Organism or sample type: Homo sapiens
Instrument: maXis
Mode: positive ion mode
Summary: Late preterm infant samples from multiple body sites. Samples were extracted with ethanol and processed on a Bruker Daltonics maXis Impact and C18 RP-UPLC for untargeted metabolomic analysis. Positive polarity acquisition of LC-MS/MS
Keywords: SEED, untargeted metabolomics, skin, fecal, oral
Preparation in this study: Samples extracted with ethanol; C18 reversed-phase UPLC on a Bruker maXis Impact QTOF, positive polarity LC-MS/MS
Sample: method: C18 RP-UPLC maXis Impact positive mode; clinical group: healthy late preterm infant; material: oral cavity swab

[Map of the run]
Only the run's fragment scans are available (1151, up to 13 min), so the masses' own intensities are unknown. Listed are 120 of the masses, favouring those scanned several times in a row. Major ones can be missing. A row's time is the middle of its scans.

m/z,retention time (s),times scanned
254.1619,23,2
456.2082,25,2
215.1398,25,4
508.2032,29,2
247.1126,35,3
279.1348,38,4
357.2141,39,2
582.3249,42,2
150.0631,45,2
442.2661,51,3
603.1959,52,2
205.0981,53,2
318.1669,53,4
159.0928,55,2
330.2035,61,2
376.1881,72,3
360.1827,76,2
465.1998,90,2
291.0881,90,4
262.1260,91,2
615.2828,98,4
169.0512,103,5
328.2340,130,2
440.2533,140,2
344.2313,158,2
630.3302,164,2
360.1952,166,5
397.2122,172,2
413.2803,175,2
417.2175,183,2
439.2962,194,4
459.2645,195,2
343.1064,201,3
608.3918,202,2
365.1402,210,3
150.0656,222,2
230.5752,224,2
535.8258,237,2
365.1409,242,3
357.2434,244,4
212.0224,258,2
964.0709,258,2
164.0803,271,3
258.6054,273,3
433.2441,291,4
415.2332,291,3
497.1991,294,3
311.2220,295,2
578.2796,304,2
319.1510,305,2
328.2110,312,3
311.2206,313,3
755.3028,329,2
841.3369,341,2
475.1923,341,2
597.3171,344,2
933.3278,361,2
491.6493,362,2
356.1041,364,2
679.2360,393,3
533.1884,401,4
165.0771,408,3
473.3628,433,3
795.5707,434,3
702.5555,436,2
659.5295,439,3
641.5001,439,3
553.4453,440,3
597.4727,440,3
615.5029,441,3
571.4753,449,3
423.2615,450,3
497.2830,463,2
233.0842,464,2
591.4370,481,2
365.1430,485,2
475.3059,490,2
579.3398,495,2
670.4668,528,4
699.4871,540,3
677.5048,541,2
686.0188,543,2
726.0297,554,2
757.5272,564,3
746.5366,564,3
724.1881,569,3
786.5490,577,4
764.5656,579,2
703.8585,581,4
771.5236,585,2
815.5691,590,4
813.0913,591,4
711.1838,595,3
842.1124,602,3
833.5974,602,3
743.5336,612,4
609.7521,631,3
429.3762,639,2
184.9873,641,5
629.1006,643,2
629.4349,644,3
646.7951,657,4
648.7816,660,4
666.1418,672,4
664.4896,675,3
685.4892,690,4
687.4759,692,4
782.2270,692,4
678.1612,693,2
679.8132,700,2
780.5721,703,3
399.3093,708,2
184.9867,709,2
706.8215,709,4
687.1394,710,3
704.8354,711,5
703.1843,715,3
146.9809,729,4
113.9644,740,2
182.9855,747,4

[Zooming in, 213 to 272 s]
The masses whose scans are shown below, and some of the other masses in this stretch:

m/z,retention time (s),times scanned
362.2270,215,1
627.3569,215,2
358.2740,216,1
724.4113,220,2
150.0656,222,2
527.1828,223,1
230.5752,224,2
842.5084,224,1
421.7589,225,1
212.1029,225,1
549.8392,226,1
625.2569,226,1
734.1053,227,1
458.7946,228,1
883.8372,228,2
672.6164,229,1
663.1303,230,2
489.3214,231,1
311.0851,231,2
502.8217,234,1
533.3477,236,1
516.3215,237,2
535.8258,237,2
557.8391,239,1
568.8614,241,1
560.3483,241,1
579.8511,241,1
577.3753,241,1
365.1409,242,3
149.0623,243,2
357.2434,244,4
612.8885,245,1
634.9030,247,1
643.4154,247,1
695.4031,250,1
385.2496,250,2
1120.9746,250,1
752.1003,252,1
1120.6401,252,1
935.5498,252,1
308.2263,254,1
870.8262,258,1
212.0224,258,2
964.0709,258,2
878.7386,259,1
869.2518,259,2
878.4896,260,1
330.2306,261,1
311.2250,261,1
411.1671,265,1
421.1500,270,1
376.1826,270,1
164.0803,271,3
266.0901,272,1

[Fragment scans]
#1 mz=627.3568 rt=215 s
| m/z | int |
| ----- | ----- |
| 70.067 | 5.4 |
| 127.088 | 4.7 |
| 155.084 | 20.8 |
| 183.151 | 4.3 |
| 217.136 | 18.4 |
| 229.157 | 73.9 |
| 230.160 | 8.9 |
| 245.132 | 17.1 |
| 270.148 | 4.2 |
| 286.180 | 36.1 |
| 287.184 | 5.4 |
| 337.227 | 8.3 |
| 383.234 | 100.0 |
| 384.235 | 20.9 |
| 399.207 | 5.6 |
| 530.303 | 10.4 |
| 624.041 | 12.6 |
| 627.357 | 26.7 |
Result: Likely Isoleucine, L-prolyl-phenylalanyl-prolylglycyl-prolyl-, CCC(C)C(NC(=O)C1CCCN1C(=O)CNC(=O)C1CCCN1C(=O)C(Cc1ccccc1)NC(=O)C1CCCN1)C(=O)O or a close isomer (C32H46N6O7, [M+H]+). Estimated probability 0.70.
Peak formulas, by exact mass: 70.067 C4H8N+; 127.088 C6H11N2O+; 155.084 C7H11N2O2+; 183.151 C10H19N2O+; 217.136 C13H17N2O+; 229.157 C11H21N2O3+; 399.207 C21H27N4O4+; 530.303 C27H40N5O6+ (loss of C5H7NO); 627.357 precursor

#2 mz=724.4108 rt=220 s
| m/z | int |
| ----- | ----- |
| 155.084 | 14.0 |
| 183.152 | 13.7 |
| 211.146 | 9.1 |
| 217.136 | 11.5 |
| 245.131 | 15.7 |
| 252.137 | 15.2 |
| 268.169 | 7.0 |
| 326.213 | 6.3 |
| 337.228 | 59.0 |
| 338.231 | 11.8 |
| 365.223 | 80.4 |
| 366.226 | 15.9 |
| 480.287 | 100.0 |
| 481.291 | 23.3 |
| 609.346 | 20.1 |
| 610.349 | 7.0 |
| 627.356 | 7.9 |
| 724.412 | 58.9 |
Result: C37H54N7O8+; most likely C37H53N7O8 as [M+H]+. No structure assigned. Estimated probability 0.99.
Peak formulas, by exact mass: 155.084 C7H11N2O2+; 183.152 C10H19N2O+; 211.146 C11H19N2O2+; 217.136 C13H17N2O+; 245.131 C14H17N2O2+; 252.137 C12H18N3O3+; 627.356 C32H47N6O7+ (loss of C5H7NO); 724.412 precursor
Structure candidates for C37H53N7O8 [M+H]+, most likely first: CCC(C)C(NC(=O)C1CCCN1C(=O)CNC(=O)C1CCCN1C(=O)C(Cc1ccccc1)NC(=O)C1CCCN1)C(=O)N1CCCC1C(=O)O (in silico) (0.15); CC(C)CC(NC(=O)C1CCCN1C(=O)CNC(=O)C1CCCN1C(=O)C(Cc1ccccc1)NC(=O)C1CCCN1)C(=O)N1CCCC1C(=O)O (in silico) (0.03); other (0.82)

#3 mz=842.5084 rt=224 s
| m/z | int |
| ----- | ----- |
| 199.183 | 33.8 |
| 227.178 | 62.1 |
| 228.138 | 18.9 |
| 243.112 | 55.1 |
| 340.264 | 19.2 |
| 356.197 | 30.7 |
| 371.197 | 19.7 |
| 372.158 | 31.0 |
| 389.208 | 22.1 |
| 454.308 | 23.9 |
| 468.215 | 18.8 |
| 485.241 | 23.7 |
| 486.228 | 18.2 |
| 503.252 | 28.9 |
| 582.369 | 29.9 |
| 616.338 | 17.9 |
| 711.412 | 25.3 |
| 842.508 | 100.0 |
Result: Not annotated.

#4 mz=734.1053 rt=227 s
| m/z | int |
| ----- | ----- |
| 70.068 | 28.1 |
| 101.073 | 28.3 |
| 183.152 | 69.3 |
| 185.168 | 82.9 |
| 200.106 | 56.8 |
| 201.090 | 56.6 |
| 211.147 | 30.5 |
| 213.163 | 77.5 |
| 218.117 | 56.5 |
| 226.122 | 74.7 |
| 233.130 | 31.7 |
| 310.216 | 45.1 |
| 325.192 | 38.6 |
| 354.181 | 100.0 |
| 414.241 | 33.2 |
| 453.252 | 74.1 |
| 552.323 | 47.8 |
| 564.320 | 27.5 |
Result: Small ions: 101.073 C4H9N2O+.

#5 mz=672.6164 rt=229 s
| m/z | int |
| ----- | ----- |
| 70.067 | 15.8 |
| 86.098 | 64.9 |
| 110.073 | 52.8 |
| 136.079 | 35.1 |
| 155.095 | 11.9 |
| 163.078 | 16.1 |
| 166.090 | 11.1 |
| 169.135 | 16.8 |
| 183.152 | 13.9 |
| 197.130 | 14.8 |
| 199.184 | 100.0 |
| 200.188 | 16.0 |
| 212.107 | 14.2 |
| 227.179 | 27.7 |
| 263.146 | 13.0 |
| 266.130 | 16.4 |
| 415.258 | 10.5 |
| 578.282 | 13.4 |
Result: Small ions: 86.098 C5H12N+, 70.067 C4H8N+.

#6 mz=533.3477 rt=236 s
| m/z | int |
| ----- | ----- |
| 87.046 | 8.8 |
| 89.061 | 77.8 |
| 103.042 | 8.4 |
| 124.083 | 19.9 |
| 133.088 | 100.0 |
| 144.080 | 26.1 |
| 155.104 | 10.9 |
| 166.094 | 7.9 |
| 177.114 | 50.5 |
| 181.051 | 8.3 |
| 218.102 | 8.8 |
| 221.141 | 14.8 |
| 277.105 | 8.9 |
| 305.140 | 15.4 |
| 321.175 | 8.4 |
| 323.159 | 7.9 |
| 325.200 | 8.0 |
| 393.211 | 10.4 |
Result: Small ions: 89.061 C4H9O2+, 87.046 C4H7O2+.

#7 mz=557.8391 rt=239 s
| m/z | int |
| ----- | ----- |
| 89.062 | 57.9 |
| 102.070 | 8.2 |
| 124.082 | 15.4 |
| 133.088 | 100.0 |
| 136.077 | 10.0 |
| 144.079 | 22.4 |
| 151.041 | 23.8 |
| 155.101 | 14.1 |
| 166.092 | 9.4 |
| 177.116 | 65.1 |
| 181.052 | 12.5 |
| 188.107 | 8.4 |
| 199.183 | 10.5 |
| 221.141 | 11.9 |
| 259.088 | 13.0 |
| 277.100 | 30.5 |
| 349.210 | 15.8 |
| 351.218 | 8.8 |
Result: Small ions: 89.062 C4H9O2+.

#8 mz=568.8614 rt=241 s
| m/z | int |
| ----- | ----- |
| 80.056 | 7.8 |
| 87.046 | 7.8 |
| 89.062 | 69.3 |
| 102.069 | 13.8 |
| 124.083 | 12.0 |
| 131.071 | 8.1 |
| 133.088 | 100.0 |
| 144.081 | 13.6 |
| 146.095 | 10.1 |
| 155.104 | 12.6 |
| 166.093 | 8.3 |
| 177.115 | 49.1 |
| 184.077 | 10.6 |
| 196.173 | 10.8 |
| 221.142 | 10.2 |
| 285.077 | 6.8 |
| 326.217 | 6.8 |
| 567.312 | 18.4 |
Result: Small ions: 89.062 C4H9O2+, 87.046 C4H7O2+.

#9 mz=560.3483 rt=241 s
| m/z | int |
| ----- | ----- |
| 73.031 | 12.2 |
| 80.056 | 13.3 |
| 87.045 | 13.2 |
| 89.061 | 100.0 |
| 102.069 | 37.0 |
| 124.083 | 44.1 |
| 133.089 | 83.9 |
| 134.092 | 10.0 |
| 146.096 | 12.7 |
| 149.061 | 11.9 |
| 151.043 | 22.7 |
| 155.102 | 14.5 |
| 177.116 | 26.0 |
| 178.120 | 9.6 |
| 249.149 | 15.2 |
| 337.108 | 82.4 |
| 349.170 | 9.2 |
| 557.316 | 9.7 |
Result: Ion formula probably C28H50NO10+. This spectrum alone may not be enough to confirm it. Estimated probability 0.55.
Peak formulas, by exact mass: 73.031 C3H5O2+; 87.045 C4H7O2+; 89.061 C4H9O2+; 149.061 C9H9O2+; 249.149 C15H21O3+

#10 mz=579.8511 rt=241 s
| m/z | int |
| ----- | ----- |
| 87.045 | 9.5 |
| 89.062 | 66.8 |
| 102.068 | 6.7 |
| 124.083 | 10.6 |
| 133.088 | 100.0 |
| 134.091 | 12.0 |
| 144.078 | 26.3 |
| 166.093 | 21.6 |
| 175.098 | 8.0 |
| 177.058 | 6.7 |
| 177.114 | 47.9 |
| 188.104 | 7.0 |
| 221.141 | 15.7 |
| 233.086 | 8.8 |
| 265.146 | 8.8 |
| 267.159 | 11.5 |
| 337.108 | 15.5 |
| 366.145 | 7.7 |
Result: Small ions: 89.062 C4H9O2+, 87.045 C4H7O2+.

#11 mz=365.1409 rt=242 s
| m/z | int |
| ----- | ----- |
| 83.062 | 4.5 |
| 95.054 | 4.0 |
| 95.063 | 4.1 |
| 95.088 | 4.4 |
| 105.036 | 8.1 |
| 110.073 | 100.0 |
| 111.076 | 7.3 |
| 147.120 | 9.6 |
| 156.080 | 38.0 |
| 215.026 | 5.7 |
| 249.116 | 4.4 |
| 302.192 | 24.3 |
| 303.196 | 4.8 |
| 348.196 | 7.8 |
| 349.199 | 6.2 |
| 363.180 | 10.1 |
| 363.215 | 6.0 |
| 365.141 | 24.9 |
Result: Ion formula probably C20H22NaO5+. A better scan would help confirm this. Estimated probability 0.70.
Peak formulas, by exact mass: 95.088 C7H11+; 105.036 C7H5O+; 249.116 C14H17O4+; 365.141 precursor

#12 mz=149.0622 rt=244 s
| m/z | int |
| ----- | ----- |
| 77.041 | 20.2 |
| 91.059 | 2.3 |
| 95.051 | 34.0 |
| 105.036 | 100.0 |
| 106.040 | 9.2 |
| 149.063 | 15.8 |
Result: Formula candidates: C6H13O2S+, score 0.25.

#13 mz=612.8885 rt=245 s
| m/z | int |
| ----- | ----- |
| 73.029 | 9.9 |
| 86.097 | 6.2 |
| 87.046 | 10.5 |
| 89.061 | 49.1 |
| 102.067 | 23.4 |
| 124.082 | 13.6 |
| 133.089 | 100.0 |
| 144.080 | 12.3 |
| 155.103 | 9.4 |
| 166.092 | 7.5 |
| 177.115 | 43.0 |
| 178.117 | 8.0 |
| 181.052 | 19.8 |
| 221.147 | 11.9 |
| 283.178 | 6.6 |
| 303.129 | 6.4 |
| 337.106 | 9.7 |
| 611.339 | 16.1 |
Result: Small ions: 89.061 C4H9O2+, 87.046 C4H7O2+, 86.097 C5H12N+, 73.029 C3H5O2+.

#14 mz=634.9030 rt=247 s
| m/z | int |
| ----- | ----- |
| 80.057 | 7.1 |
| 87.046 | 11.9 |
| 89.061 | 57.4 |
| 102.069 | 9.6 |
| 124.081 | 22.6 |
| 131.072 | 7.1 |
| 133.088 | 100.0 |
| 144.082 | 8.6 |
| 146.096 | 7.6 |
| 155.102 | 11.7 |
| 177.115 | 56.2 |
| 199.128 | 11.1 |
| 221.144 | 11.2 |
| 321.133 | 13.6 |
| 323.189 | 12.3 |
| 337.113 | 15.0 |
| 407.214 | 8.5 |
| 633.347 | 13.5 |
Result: Small ions: 89.061 C4H9O2+, 87.046 C4H7O2+.

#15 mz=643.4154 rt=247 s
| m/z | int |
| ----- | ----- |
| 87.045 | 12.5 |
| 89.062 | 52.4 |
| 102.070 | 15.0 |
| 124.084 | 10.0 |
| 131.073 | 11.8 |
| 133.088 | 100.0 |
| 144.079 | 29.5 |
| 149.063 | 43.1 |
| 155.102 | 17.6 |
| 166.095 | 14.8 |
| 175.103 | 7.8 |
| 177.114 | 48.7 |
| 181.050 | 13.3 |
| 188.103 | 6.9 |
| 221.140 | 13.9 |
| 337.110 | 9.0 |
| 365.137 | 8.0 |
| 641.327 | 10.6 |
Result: Small ions: 89.062 C4H9O2+, 87.045 C4H7O2+.

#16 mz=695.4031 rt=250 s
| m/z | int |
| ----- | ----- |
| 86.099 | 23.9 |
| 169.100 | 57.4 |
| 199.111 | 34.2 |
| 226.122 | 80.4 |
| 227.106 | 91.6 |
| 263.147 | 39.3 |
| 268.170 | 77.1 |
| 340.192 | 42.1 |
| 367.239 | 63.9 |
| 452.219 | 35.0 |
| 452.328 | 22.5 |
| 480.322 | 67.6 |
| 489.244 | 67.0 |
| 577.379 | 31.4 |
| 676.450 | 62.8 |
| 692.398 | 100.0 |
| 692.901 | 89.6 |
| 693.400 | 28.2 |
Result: Unassigned.

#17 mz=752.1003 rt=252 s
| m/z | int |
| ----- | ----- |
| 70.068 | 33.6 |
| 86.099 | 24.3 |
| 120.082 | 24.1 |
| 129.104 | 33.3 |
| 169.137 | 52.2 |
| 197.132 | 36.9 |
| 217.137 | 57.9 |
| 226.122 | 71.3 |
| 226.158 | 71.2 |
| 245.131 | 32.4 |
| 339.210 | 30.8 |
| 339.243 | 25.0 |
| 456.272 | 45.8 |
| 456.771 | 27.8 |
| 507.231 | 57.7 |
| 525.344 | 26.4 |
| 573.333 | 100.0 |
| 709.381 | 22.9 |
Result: Small ions: 86.099 C5H12N+.

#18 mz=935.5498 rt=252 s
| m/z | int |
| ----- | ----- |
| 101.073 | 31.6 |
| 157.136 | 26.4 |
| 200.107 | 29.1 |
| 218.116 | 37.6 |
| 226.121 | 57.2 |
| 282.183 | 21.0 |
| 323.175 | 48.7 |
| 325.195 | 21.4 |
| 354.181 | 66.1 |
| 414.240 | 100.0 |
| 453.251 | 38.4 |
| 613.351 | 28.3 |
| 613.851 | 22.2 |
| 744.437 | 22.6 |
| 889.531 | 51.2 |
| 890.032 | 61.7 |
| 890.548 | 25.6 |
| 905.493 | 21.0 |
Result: Small ions: 157.136 C8H17N2O+, 101.073 C4H9N2O+.

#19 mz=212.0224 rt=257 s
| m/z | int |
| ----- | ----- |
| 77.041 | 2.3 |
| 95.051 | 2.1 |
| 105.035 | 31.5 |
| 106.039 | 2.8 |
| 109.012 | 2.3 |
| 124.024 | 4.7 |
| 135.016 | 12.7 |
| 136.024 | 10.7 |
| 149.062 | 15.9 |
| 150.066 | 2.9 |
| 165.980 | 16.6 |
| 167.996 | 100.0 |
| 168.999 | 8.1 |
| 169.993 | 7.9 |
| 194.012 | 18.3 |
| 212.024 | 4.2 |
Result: [M+H]+ of C9H9NOS2, probably 2-(1,3-benzothiazol-2-ylsulfanyl)ethanol, OCCSc1nc2ccccc2s1. Estimated probability 0.71.
Peak formulas, by exact mass: 105.035 C7H5O+; 124.024 C6H6NS+ (loss of C3H4OS); 136.024 C7H6NS+ (*c1nc2ccccc2s1); 165.980 C7H4NS2+ (loss of C2H6O); 167.996 C7H6NS2+ (loss of C2H4O); 194.012 C9H8NS2+ (loss of H2O); 212.024 precursor
Structure candidates for C9H9NOS2 [M+H]+, most likely first: 2-(1,3-benzothiazol-2-ylsulfanyl)ethanol, OCCSc1nc2ccccc2s1 (0.71); 1-(1,3-benzothiazol-2-ylsulfanyl)ethanol, CC(O)Sc1nc2ccccc2s1 (0.03); 2-(2,1-benzothiazol-3-ylsulfanyl)ethanol, OCCSc1snc2ccccc12 (0.03); other (0.23)

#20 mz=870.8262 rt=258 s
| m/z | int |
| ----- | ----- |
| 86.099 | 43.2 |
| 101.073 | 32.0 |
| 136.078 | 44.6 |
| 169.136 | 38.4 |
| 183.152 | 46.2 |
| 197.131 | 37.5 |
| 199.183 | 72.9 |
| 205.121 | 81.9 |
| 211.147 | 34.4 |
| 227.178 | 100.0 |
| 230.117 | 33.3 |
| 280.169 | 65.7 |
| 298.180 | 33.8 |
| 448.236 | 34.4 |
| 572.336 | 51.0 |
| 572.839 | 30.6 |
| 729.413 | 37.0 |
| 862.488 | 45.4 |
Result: Small ions: 169.136 C9H17N2O+, 101.073 C4H9N2O+, 86.099 C5H12N+.

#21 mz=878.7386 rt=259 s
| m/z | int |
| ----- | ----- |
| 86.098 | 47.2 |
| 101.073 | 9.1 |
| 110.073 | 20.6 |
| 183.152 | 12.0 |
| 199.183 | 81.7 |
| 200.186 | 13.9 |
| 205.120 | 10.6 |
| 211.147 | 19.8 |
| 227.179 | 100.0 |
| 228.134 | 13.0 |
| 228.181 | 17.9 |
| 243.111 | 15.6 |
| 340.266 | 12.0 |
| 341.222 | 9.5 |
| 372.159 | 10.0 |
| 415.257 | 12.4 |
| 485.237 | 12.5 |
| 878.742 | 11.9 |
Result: Small ions: 101.073 C4H9N2O+, 86.098 C5H12N+.

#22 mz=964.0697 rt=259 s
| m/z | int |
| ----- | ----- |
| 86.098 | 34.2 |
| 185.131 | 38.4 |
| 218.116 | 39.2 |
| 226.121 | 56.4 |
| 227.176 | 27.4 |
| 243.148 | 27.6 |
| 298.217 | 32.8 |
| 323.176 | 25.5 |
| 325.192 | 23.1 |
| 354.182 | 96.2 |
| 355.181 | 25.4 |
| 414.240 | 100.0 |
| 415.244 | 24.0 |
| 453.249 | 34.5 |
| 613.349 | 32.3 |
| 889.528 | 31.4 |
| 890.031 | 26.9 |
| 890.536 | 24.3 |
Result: Small ions: 86.098 C5H12N+.

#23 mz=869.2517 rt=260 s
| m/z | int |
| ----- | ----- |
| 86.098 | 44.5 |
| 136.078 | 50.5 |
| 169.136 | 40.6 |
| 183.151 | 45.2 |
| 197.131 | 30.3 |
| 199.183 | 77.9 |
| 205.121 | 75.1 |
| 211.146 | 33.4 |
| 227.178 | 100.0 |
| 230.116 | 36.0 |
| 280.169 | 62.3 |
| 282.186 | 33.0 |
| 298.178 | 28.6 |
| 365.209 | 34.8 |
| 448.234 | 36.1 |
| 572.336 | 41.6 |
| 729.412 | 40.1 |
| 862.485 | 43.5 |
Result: Small ions: 86.098 C5H12N+.

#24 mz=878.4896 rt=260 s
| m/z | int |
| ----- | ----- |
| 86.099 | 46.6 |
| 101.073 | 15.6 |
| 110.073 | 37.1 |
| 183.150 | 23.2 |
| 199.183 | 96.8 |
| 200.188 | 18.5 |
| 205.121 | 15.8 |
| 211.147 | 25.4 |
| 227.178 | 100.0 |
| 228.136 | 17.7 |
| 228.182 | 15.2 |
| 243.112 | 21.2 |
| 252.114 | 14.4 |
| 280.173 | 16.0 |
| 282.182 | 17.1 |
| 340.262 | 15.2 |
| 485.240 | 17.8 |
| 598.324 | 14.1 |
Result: Small ions: 101.073 C4H9N2O+, 86.099 C5H12N+.

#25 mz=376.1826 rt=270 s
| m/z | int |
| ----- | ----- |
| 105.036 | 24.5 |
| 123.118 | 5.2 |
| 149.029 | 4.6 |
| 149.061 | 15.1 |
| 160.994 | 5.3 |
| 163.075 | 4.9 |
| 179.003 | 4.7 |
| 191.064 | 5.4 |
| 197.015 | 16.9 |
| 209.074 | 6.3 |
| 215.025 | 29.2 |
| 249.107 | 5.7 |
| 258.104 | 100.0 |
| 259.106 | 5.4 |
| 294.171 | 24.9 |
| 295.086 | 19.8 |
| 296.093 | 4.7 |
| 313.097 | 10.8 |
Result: Small ions: 123.118 C9H15+. Formula candidates: C17H30NO6S+, score 0.16.

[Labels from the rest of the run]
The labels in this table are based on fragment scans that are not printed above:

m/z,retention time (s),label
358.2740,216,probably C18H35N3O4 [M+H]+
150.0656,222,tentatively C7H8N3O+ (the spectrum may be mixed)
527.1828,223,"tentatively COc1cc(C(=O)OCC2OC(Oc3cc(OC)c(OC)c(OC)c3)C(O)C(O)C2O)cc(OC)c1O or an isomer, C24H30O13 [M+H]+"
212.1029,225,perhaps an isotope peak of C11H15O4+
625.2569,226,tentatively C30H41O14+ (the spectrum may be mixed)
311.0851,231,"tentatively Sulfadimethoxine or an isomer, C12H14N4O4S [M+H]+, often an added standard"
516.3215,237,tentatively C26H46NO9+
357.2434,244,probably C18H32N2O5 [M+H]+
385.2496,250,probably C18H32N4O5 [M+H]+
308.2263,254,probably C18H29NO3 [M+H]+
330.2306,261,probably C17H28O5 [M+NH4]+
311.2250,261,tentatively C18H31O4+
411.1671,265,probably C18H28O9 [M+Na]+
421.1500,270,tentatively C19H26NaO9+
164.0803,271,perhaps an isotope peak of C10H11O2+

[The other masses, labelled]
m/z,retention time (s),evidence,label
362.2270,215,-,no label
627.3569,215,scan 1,"likely Isoleucine, L-prolyl-phenylalanyl-prolylglycyl-prolyl- or an isomer, C32H46N6O7 [M+H]+"
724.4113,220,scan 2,probably C37H53N7O8 [M+H]+
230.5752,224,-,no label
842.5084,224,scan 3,no label
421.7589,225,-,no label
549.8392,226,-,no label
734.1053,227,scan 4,no label
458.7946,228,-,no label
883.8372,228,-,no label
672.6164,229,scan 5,no label
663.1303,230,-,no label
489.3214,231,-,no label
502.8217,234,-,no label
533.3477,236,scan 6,no label
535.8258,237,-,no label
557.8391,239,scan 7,no label
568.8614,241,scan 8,no label
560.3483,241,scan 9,tentatively C28H50NO10+
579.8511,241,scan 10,no label
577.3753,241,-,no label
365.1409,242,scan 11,tentatively C20H22NaO5+
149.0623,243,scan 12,no label
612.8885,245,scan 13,no label
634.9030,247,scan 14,no label
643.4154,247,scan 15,no label
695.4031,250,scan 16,no label
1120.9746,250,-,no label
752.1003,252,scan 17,no label
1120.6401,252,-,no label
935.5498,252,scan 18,no label
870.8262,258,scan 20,no label
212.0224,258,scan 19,"likely 2-(1,3-benzothiazol-2-ylsulfanyl)ethanol, C9H9NOS2 [M+H]+, usually a lab contaminant"
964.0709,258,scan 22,no label
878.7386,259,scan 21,no label
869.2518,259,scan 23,no label
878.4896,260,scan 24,no label
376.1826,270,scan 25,no label
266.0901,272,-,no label